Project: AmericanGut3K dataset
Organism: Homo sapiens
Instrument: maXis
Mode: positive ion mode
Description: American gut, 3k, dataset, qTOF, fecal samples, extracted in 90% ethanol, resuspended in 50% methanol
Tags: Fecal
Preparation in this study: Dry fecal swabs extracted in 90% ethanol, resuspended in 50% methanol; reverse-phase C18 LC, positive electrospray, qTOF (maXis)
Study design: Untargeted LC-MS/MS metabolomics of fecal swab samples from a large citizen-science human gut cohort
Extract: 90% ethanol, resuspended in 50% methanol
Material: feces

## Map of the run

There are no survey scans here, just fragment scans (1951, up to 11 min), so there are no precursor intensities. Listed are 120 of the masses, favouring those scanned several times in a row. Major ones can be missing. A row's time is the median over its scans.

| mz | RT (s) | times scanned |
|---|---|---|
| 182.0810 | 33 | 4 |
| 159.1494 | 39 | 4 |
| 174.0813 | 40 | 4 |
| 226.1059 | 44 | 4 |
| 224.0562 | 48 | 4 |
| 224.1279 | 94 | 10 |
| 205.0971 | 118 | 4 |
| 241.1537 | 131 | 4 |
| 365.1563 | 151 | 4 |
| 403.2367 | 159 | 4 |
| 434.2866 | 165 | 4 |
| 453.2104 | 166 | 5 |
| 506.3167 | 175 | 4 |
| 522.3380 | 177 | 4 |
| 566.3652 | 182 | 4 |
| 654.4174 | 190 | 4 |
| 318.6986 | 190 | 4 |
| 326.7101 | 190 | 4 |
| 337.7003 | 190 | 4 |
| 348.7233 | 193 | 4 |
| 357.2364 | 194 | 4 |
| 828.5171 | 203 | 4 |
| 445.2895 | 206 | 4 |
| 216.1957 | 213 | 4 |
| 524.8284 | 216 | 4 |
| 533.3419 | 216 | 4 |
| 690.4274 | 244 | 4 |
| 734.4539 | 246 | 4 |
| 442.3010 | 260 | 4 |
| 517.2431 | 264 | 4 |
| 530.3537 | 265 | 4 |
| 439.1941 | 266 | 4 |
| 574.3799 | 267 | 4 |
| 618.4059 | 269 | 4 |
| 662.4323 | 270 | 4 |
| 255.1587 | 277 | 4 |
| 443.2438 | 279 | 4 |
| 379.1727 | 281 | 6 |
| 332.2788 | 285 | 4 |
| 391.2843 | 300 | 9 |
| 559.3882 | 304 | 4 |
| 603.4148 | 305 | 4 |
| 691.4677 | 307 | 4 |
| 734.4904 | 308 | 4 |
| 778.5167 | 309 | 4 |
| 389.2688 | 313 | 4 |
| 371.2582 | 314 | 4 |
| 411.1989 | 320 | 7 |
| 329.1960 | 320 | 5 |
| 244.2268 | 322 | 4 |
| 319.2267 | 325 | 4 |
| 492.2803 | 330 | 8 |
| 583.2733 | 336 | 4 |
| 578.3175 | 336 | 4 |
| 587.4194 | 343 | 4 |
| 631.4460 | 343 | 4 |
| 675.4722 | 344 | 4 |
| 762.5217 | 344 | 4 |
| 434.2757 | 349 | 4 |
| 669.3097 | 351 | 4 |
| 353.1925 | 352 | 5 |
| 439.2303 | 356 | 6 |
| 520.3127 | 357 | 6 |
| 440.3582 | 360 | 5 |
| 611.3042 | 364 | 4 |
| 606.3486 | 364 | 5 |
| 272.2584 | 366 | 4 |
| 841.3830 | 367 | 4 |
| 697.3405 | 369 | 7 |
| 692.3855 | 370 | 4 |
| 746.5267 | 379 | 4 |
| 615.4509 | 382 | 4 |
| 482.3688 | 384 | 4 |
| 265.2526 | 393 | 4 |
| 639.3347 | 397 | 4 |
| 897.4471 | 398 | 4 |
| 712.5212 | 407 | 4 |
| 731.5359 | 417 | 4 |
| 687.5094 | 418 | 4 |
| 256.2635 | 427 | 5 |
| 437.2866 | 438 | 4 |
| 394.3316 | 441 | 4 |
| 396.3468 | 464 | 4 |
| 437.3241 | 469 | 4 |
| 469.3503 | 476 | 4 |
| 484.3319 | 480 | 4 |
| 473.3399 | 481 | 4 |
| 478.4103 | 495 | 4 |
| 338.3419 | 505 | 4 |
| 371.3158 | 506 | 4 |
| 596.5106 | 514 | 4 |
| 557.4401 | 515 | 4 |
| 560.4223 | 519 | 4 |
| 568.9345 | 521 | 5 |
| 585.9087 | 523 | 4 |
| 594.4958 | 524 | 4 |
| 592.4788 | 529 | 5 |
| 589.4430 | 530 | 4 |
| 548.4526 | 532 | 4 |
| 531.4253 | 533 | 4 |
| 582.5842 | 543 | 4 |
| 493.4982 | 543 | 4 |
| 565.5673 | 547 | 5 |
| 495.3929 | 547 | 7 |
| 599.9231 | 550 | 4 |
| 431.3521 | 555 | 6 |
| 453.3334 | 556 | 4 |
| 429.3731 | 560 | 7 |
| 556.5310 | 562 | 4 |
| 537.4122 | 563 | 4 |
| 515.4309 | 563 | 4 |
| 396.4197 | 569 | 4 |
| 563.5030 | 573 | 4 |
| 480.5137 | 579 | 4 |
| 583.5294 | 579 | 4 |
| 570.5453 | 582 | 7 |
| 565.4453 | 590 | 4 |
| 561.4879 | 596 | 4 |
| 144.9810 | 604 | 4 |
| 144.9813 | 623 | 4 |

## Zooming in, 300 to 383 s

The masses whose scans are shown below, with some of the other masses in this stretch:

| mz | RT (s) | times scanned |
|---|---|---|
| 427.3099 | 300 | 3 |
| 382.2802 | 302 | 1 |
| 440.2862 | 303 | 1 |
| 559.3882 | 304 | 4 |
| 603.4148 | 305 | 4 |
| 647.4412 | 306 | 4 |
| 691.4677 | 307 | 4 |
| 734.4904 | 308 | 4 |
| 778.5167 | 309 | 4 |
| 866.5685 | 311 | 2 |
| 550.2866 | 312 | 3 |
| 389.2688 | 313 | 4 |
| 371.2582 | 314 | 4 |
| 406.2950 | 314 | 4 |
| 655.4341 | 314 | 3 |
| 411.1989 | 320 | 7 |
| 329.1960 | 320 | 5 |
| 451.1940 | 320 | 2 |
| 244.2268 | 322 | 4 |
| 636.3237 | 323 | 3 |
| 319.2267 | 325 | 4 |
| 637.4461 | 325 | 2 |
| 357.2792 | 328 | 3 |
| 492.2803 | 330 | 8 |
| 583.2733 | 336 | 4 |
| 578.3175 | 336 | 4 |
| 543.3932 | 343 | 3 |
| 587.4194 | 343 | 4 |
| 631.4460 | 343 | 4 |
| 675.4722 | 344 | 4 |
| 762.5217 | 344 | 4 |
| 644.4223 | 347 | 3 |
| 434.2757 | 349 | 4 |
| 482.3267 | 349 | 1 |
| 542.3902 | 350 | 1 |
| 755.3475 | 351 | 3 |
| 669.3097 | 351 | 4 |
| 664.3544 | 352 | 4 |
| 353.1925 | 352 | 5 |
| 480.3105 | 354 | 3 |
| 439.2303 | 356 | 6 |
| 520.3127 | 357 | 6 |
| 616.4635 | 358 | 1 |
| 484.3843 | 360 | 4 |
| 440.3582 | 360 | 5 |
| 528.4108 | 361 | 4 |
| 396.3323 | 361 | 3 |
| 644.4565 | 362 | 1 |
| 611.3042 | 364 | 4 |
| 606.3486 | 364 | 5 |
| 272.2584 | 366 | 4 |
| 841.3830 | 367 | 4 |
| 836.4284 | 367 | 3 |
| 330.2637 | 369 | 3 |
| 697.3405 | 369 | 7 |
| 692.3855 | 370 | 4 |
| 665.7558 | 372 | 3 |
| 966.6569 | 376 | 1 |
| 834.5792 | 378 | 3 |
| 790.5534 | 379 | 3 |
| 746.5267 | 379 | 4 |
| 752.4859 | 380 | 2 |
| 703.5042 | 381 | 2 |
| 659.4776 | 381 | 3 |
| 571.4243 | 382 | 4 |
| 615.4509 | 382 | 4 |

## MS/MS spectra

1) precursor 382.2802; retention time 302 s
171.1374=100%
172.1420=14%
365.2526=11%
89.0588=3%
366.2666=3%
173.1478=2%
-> Ion C18H40NO7+, likely [M+NH4]+ of C18H36O7; structure open. Class: Fatty Acyls.
Assigned peaks:
  365.2526 C18H37O7+ (NH3 lost)
  171.1374 C10H19O2+
Possible structures for C18H36O7 [M+NH4]+ (probability):
  CCCCCCCC(=O)OCCOCCOCCOCCOCCO 46%
  something else 54%

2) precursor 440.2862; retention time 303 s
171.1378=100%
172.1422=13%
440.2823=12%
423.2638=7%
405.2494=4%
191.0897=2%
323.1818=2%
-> Ion C20H42NO9+, likely [M+NH4]+ of C20H38O9; structure open.
Assigned peaks:
  405.2494 C20H37O8+ (H2O + NH3 lost)
  171.1378 C10H19O2+
Possible structures for C20H38O9 [M+NH4]+ (probability):
  CCCCCCCC(=O)OCCOCCOCCOCCOCCOCC(=O)O 13%
  something else 87%

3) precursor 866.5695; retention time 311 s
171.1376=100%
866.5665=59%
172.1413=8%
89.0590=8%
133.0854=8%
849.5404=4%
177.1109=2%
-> Likely CCCCCCCC(=O)OCCOCCOCCOCCOCCOCCOCCOCCOCCOCCOCCOCCOCCOCCOCCOCCO (C40H80O18, [M+NH4]+).
Assigned peaks:
  866.5665 precursor
  171.1376 C10H19O2+ (piece *CCOC(=O)CCCCCCC)
  133.0854 C6H13O3+ (piece *CCOCCOCCO)
  89.0590 C4H9O2+ (piece *CCOCCO)
Possible structures for C40H80O18 [M+NH4]+ (probability):
  CCCCCCCC(=O)OCCOCCOCCOCCOCCOCCOCCOCCOCCOCCOCCOCCOCCOCCOCCOCCO 72%
  something else 28%

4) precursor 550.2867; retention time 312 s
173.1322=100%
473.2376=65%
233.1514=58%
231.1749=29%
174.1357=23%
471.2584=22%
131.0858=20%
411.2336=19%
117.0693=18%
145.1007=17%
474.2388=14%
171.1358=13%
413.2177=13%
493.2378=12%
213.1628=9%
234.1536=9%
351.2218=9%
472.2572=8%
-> Best ion formula, uncertain: C25H44NO12+. This scan alone may not settle the call.
Assigned peaks:
  473.2376 C23H37O10+ (C2H7NO2 lost)
  471.2584 C24H39O9+ (CH5NO3 lost)
  413.2177 C21H33O8+ (C4H11NO4 lost)
  231.1749 C16H23O+
  213.1628 C16H21+
  173.1322 C13H17+
  145.1007 C11H13+
  131.0858 C10H11+
  117.0693 C9H9+

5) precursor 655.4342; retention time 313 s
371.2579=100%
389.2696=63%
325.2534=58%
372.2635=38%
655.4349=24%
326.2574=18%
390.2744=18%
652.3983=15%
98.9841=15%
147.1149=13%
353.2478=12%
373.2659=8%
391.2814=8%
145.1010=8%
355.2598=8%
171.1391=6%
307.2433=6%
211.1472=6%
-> Low-mass fragments fit 145.1010 C11H13+.

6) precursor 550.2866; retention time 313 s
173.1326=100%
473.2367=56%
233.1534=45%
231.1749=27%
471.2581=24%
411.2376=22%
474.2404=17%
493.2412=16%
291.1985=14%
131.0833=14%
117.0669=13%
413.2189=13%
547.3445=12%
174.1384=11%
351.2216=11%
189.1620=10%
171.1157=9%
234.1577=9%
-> Best ion formula, uncertain: C25H44NO12+. This scan alone may not settle the call.
Assigned peaks:
  473.2367 C23H37O10+ (C2H7NO2 lost)
  471.2581 C24H39O9+ (CH5NO3 lost)
  413.2189 C24H31NO5+•
  411.2376 C22H35O7+ (C3H9NO5 lost)
  291.1985 C21H25N+•
  233.1534 C15H21O2+
  231.1749 C16H23O+
  173.1326 C13H17+
  171.1157 C13H15+

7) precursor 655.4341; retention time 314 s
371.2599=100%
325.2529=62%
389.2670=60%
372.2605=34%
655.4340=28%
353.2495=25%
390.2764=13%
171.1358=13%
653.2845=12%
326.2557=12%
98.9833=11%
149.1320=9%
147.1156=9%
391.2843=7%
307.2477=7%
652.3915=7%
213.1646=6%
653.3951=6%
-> Low-mass fragments fit 149.1320 C11H17+.

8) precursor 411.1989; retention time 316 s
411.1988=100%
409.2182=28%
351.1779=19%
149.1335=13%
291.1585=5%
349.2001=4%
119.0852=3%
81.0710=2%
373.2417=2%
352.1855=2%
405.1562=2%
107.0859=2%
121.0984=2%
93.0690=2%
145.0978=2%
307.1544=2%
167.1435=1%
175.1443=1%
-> Ion C19H32NaO8+, likely [M+Na]+ of C19H32O8; structure open.

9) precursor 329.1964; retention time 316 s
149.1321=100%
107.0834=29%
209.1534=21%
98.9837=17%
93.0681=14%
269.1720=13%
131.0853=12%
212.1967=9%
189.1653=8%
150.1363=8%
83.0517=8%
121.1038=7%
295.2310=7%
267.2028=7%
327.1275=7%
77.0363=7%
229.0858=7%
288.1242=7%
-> Ion C17H29O6+, likely [M+H]+ of C17H28O6; structure open.
Assigned peaks:
  209.1534 C13H21O2+ (C4H8O4 lost)
  149.1321 C11H17+ (C6H12O6 lost)
  131.0853 C10H11+

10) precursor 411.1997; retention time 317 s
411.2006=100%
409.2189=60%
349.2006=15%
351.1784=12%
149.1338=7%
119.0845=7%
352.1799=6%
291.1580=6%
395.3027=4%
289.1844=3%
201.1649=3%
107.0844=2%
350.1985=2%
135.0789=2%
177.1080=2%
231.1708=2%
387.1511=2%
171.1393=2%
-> Best ion formula, uncertain: C19H32NaO8+. This scan alone may not settle the call.

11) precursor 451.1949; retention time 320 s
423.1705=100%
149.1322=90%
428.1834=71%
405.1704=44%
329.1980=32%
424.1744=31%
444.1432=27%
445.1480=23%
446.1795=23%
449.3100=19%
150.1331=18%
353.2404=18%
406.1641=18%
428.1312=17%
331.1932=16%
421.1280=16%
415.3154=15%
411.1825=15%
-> Best ion formula, uncertain: C24H32FO5S+. Some main peaks are unassigned, so the spectrum may be mixed.

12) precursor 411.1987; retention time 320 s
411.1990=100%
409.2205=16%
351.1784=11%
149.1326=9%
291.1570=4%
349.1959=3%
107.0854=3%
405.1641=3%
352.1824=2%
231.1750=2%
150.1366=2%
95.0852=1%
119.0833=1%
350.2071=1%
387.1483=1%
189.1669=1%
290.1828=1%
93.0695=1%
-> Ion C19H32NaO8+, likely [M+Na]+ of C19H32O8; structure open.
Assigned peaks:
  411.1990 precursor
  349.1959 C18H30NaO5+ (CH2O3 lost)
  231.1750 C16H23O+
  149.1326 C11H17+
  107.0854 C8H11+
  95.0852 C7H11+
  93.0695 C7H9+

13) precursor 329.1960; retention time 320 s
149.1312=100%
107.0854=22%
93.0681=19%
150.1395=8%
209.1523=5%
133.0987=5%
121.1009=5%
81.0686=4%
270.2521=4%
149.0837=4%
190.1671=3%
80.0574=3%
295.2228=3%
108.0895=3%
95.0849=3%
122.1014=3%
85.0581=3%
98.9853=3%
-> Ion C17H29O6+, likely [M+H]+ of C17H28O6; structure open. This scan alone may not settle the call.
Assigned peaks:
  209.1523 C13H21O2+ (C4H8O4 lost)
  149.1312 C11H17+ (C6H12O6 lost)
  121.1009 C9H13+
  107.0854 C8H11+

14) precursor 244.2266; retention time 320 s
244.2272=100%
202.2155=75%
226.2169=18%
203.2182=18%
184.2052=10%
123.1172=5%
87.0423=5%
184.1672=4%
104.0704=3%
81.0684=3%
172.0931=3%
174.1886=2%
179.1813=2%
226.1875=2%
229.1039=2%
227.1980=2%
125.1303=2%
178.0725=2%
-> Ion C14H30NO2+, likely [M+H]+ of C14H29NO2; structure open. This scan alone may not settle the call.
Assigned peaks:
  244.2272 precursor
  226.2169 C14H28NO+ (H2O lost)
  202.2155 C12H28NO+ (C2H2O lost)
  184.2052 C12H26N+ (C2H4O2 lost)
  123.1172 C9H15+
Possible structures for C14H29NO2 [M+H]+ (probability):
  N-lauroylethanolamine, CCCCCCCCCCCC(=O)NCCO 34%
  something else 66%

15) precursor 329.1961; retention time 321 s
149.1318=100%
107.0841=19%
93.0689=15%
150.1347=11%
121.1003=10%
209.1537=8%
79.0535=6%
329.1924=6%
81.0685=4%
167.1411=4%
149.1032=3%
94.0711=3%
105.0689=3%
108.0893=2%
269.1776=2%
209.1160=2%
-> Ion C17H29O6+, likely [M+H]+ of C17H28O6; structure open.
Assigned peaks:
  329.1924 precursor
  209.1537 C13H21O2+ (C4H8O4 lost)
  149.1318 C11H17+ (C6H12O6 lost)
  121.1003 C9H13+
  93.0689 C7H9+
  79.0535 C6H7+

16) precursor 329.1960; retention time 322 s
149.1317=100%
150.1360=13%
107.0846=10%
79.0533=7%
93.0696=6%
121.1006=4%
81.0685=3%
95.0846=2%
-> Ion C17H29O6+, likely [M+H]+ of C17H28O6; structure open.
Assigned peaks:
  149.1317 C11H17+ (C6H12O6 lost)
  121.1006 C9H13+
  107.0846 C8H11+
  93.0696 C7H9+
  79.0533 C6H7+

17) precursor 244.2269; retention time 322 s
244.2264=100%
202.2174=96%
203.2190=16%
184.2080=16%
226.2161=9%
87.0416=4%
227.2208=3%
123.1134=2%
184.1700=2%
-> Ion C14H30NO2+, likely [M+H]+ of C14H29NO2; structure open. This scan alone may not settle the call.
Assigned peaks:
  244.2264 precursor
  226.2161 C14H28NO+ (H2O lost)
  202.2174 C12H28NO+ (C2H2O lost)
Possible structures for C14H29NO2 [M+H]+ (probability):
  N-lauroylethanolamine, CCCCCCCCCCCC(=O)NCCO 34%
  something else 66%

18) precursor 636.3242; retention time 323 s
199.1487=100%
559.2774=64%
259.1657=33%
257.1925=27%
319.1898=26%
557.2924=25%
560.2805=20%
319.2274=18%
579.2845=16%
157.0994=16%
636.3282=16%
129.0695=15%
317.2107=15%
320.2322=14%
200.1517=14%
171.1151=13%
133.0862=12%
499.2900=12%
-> Low-mass fragments fit 133.0862 C6H13O3+, 129.0695 C10H9+.

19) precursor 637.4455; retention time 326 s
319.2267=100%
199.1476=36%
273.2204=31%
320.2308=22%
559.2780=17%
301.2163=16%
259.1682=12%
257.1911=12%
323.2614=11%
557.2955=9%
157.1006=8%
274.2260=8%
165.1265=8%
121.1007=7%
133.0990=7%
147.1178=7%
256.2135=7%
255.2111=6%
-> Composition C40H61O6+; not identified further.
Assigned peaks:
  319.2267 C20H31O3+
  301.2163 C20H29O2+
  273.2204 C19H29O+
  259.1682 C17H23O2+
  257.1911 C18H25O+
  255.2111 C19H27+
  199.1476 C15H19+
  165.1265 C11H17O+
  157.1006 C12H13+
  121.1007 C9H13+

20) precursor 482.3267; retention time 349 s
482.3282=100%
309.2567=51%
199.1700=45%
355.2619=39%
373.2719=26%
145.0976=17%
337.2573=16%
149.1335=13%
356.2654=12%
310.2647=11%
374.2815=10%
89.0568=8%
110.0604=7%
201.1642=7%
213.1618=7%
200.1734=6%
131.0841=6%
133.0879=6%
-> Low-mass fragments fit 110.0604 C6H8NO+.

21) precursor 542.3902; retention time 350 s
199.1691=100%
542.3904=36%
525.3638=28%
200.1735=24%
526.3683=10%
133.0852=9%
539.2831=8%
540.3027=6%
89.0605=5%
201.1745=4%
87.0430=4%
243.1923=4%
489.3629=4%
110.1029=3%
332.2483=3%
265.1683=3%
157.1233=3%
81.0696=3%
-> Ion C26H56NO10+, likely [M+NH4]+ of C26H52O10; structure open.
Assigned peaks:
  542.3904 precursor
  525.3638 C26H53O10+ (NH3 lost)
  199.1691 C12H23O2+
  133.0852 C6H13O3+
  89.0605 C4H9O2+
  87.0430 C4H7O2+
Possible structures for C26H52O10 [M+NH4]+ (probability):
  CCCCCCCCCC(=O)OCCOCCOCCOCCOCCOCCOCCOCCO 46%
  something else 54%

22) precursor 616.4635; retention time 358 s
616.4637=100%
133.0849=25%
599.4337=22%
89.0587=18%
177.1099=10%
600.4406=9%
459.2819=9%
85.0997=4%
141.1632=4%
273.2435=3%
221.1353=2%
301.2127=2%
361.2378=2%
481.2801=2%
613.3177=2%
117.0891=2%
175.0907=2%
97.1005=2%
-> Ion C30H66NO11+, likely [M+NH4]+ of C30H62O11; structure open. Class: Organooxygen compounds.
Assigned peaks:
  616.4637 precursor
  599.4337 C30H63O11+ (NH3 lost)
  459.2819 C20H43O11+ (C10H23N lost)
  273.2435 C16H33O3+
  141.1632 C10H21+
  133.0849 C6H13O3+
  97.1005 C7H13+
  89.0587 C4H9O2+
Possible structures for C30H62O11 [M+NH4]+ (probability):
  CCCCCCCCCCOCCOCCOCCOCCOCCOCCOCCOCCOCCOCCO 46%
  something else 54%

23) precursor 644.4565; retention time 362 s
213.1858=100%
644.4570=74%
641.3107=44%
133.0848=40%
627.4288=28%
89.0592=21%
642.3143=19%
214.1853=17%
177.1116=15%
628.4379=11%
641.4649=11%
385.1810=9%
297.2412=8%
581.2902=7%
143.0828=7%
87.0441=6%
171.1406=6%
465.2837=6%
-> Ion C31H66NO12+, likely [M+NH4]+ of C31H62O12; structure open.
Assigned peaks:
  644.4570 precursor
  627.4288 C31H63O12+ (NH3 lost)
  297.2412 C18H33O3+
  213.1858 C13H25O2+
  133.0848 C6H13O3+
  89.0592 C4H9O2+
  87.0441 C4H7O2+
Possible structures for C31H62O12 [M+NH4]+ (probability):
  CCCCCCCCCCC(=O)OCCOCCOCCOCCOCCOCCOCCOCCOCCOCCO (in silico) 19%
  something else 81%

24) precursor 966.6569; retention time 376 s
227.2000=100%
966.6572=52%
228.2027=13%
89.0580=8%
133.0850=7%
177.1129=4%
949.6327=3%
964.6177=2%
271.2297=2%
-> Ion C46H96NO19+, likely [M+NH4]+ of C46H92O19; structure open.
Assigned peaks:
  966.6572 precursor
  227.2000 C14H27O2+
  133.0850 C6H13O3+
Possible structures for C46H92O19 [M+NH4]+ (probability):
  CCCCCCCCCCCC(=O)OCCOCCOCCOCCOCCOCCOCCOCCOCCOCCOCCOCCOCCOCCOCCOCCOCCO (in silico) 19%
  something else 81%

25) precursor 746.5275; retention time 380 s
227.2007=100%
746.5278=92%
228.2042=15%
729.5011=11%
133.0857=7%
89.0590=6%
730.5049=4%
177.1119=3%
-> [M+NH4]+ of C36H72O14; probably CCCCCCCCCCCC(=O)OCCOCCOCCOCCOCCOCCOCCOCCOCCOCCOCCOCCO or a near isomer.
Assigned peaks:
  746.5278 precursor
  729.5011 C36H73O14+ (NH3 lost)
  227.2007 C14H27O2+
  133.0857 C6H13O3+
  89.0590 C4H9O2+

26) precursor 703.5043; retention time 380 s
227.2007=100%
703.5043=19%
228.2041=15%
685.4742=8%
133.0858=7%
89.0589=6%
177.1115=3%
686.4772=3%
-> Best ion formula, uncertain: C34H72NO13+. What was isolated is the M+1 isotope of that ion.

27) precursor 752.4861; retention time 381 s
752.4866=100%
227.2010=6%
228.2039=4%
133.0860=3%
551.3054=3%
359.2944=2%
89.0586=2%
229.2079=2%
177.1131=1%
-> Low-mass fragments fit 133.0860 C6H13O3+, 89.0586 C4H9O2+. Possible markers: 133.0860 (polyethylene glycol unit), 89.0586 (polyethylene glycol unit).

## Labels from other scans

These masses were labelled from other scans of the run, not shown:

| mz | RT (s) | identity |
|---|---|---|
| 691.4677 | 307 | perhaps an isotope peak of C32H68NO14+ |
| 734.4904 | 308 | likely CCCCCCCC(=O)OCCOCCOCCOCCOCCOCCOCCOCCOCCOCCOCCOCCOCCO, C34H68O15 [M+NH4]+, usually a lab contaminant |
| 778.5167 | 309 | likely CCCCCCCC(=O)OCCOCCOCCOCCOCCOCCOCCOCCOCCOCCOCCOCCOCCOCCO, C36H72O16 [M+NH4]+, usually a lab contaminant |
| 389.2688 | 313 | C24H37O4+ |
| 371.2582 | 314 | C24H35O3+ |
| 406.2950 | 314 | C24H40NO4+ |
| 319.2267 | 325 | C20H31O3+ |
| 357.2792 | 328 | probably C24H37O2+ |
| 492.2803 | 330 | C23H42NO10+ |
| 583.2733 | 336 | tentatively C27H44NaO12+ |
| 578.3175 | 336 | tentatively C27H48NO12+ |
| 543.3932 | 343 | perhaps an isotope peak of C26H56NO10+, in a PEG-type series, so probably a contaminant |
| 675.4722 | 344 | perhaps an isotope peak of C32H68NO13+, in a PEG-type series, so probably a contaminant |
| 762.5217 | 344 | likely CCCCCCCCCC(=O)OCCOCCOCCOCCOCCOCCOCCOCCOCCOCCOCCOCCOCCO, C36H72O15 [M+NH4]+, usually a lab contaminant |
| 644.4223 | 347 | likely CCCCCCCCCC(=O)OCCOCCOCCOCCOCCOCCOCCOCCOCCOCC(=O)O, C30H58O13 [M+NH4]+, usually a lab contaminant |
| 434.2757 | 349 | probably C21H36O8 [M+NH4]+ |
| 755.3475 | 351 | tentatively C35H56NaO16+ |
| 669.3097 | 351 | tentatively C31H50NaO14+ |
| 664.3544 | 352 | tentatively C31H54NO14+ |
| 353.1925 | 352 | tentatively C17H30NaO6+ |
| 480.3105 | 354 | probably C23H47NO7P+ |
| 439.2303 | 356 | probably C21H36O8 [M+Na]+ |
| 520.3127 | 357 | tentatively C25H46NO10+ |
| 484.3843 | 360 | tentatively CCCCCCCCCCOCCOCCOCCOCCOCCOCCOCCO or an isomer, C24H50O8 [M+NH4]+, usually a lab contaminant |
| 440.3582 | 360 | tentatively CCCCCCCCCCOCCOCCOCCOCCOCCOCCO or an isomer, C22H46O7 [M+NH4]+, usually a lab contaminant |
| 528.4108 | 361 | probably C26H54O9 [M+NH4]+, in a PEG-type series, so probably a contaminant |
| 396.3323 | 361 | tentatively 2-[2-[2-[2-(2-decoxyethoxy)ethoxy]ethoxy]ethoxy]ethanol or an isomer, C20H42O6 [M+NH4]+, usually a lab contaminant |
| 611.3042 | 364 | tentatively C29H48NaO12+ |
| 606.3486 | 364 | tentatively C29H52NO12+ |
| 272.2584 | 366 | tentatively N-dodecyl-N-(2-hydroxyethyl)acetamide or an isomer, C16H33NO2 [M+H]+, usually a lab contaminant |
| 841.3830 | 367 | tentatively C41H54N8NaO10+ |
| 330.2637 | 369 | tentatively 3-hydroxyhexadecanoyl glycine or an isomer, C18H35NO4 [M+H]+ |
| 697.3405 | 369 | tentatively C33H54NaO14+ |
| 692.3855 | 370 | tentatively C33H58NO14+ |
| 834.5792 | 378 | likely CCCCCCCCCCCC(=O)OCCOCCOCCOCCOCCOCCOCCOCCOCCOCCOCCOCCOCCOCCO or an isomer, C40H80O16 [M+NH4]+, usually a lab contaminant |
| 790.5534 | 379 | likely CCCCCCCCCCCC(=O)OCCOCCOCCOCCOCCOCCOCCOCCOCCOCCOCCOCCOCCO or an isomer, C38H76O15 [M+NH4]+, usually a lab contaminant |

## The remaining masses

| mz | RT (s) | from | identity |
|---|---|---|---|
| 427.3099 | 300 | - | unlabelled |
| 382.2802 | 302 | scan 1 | probably C18H36O7 [M+NH4]+ |
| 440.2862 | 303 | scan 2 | probably C20H38O9 [M+NH4]+ |
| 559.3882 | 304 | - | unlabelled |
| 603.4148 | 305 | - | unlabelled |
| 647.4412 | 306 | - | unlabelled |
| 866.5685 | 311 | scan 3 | likely CCCCCCCC(=O)OCCOCCOCCOCCOCCOCCOCCOCCOCCOCCOCCOCCOCCOCCOCCOCCO, C40H80O18 [M+NH4]+, usually a lab contaminant |
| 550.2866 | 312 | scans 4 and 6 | tentatively C25H44NO12+ |
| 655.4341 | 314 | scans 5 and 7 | unlabelled |
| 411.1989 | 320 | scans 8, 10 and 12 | probably C19H32O8 [M+Na]+ |
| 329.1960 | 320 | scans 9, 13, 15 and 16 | probably C17H28O6 [M+H]+ |
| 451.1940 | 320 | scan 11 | tentatively C24H32FO5S+ (the spectrum may be mixed) |
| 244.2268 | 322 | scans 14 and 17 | probably C14H29NO2 [M+H]+ |
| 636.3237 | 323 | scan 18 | unlabelled |
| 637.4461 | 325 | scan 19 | C40H61O6+ |
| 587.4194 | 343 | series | probably an ethoxylated polymer, one of a series with steps of C2H4O |
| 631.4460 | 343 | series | probably an ethoxylated polymer, one of a series with steps of C2H4O |
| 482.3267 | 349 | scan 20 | unlabelled |
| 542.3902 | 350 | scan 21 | probably C26H52O10 [M+NH4]+ |
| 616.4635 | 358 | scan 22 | probably C30H62O11 [M+NH4]+, in a PEG-type series, so probably a contaminant |
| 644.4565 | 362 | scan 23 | probably C31H62O12 [M+NH4]+ |
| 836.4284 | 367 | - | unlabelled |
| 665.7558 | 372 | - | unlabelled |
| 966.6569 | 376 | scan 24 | probably C46H92O19 [M+NH4]+ |
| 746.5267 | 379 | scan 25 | likely CCCCCCCCCCCC(=O)OCCOCCOCCOCCOCCOCCOCCOCCOCCOCCOCCOCCO or an isomer, C36H72O14 [M+NH4]+, usually a lab contaminant |
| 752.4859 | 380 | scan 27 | unlabelled |
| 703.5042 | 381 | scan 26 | perhaps an isotope peak of C34H72NO13+, in a PEG-type series, so probably a contaminant |
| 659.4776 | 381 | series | probably an ethoxylated polymer, one of a series with steps of C2H4O |
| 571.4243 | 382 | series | probably an ethoxylated polymer, one of a series with steps of C2H4O |
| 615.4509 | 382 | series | probably an ethoxylated polymer, one of a series with steps of C2H4O |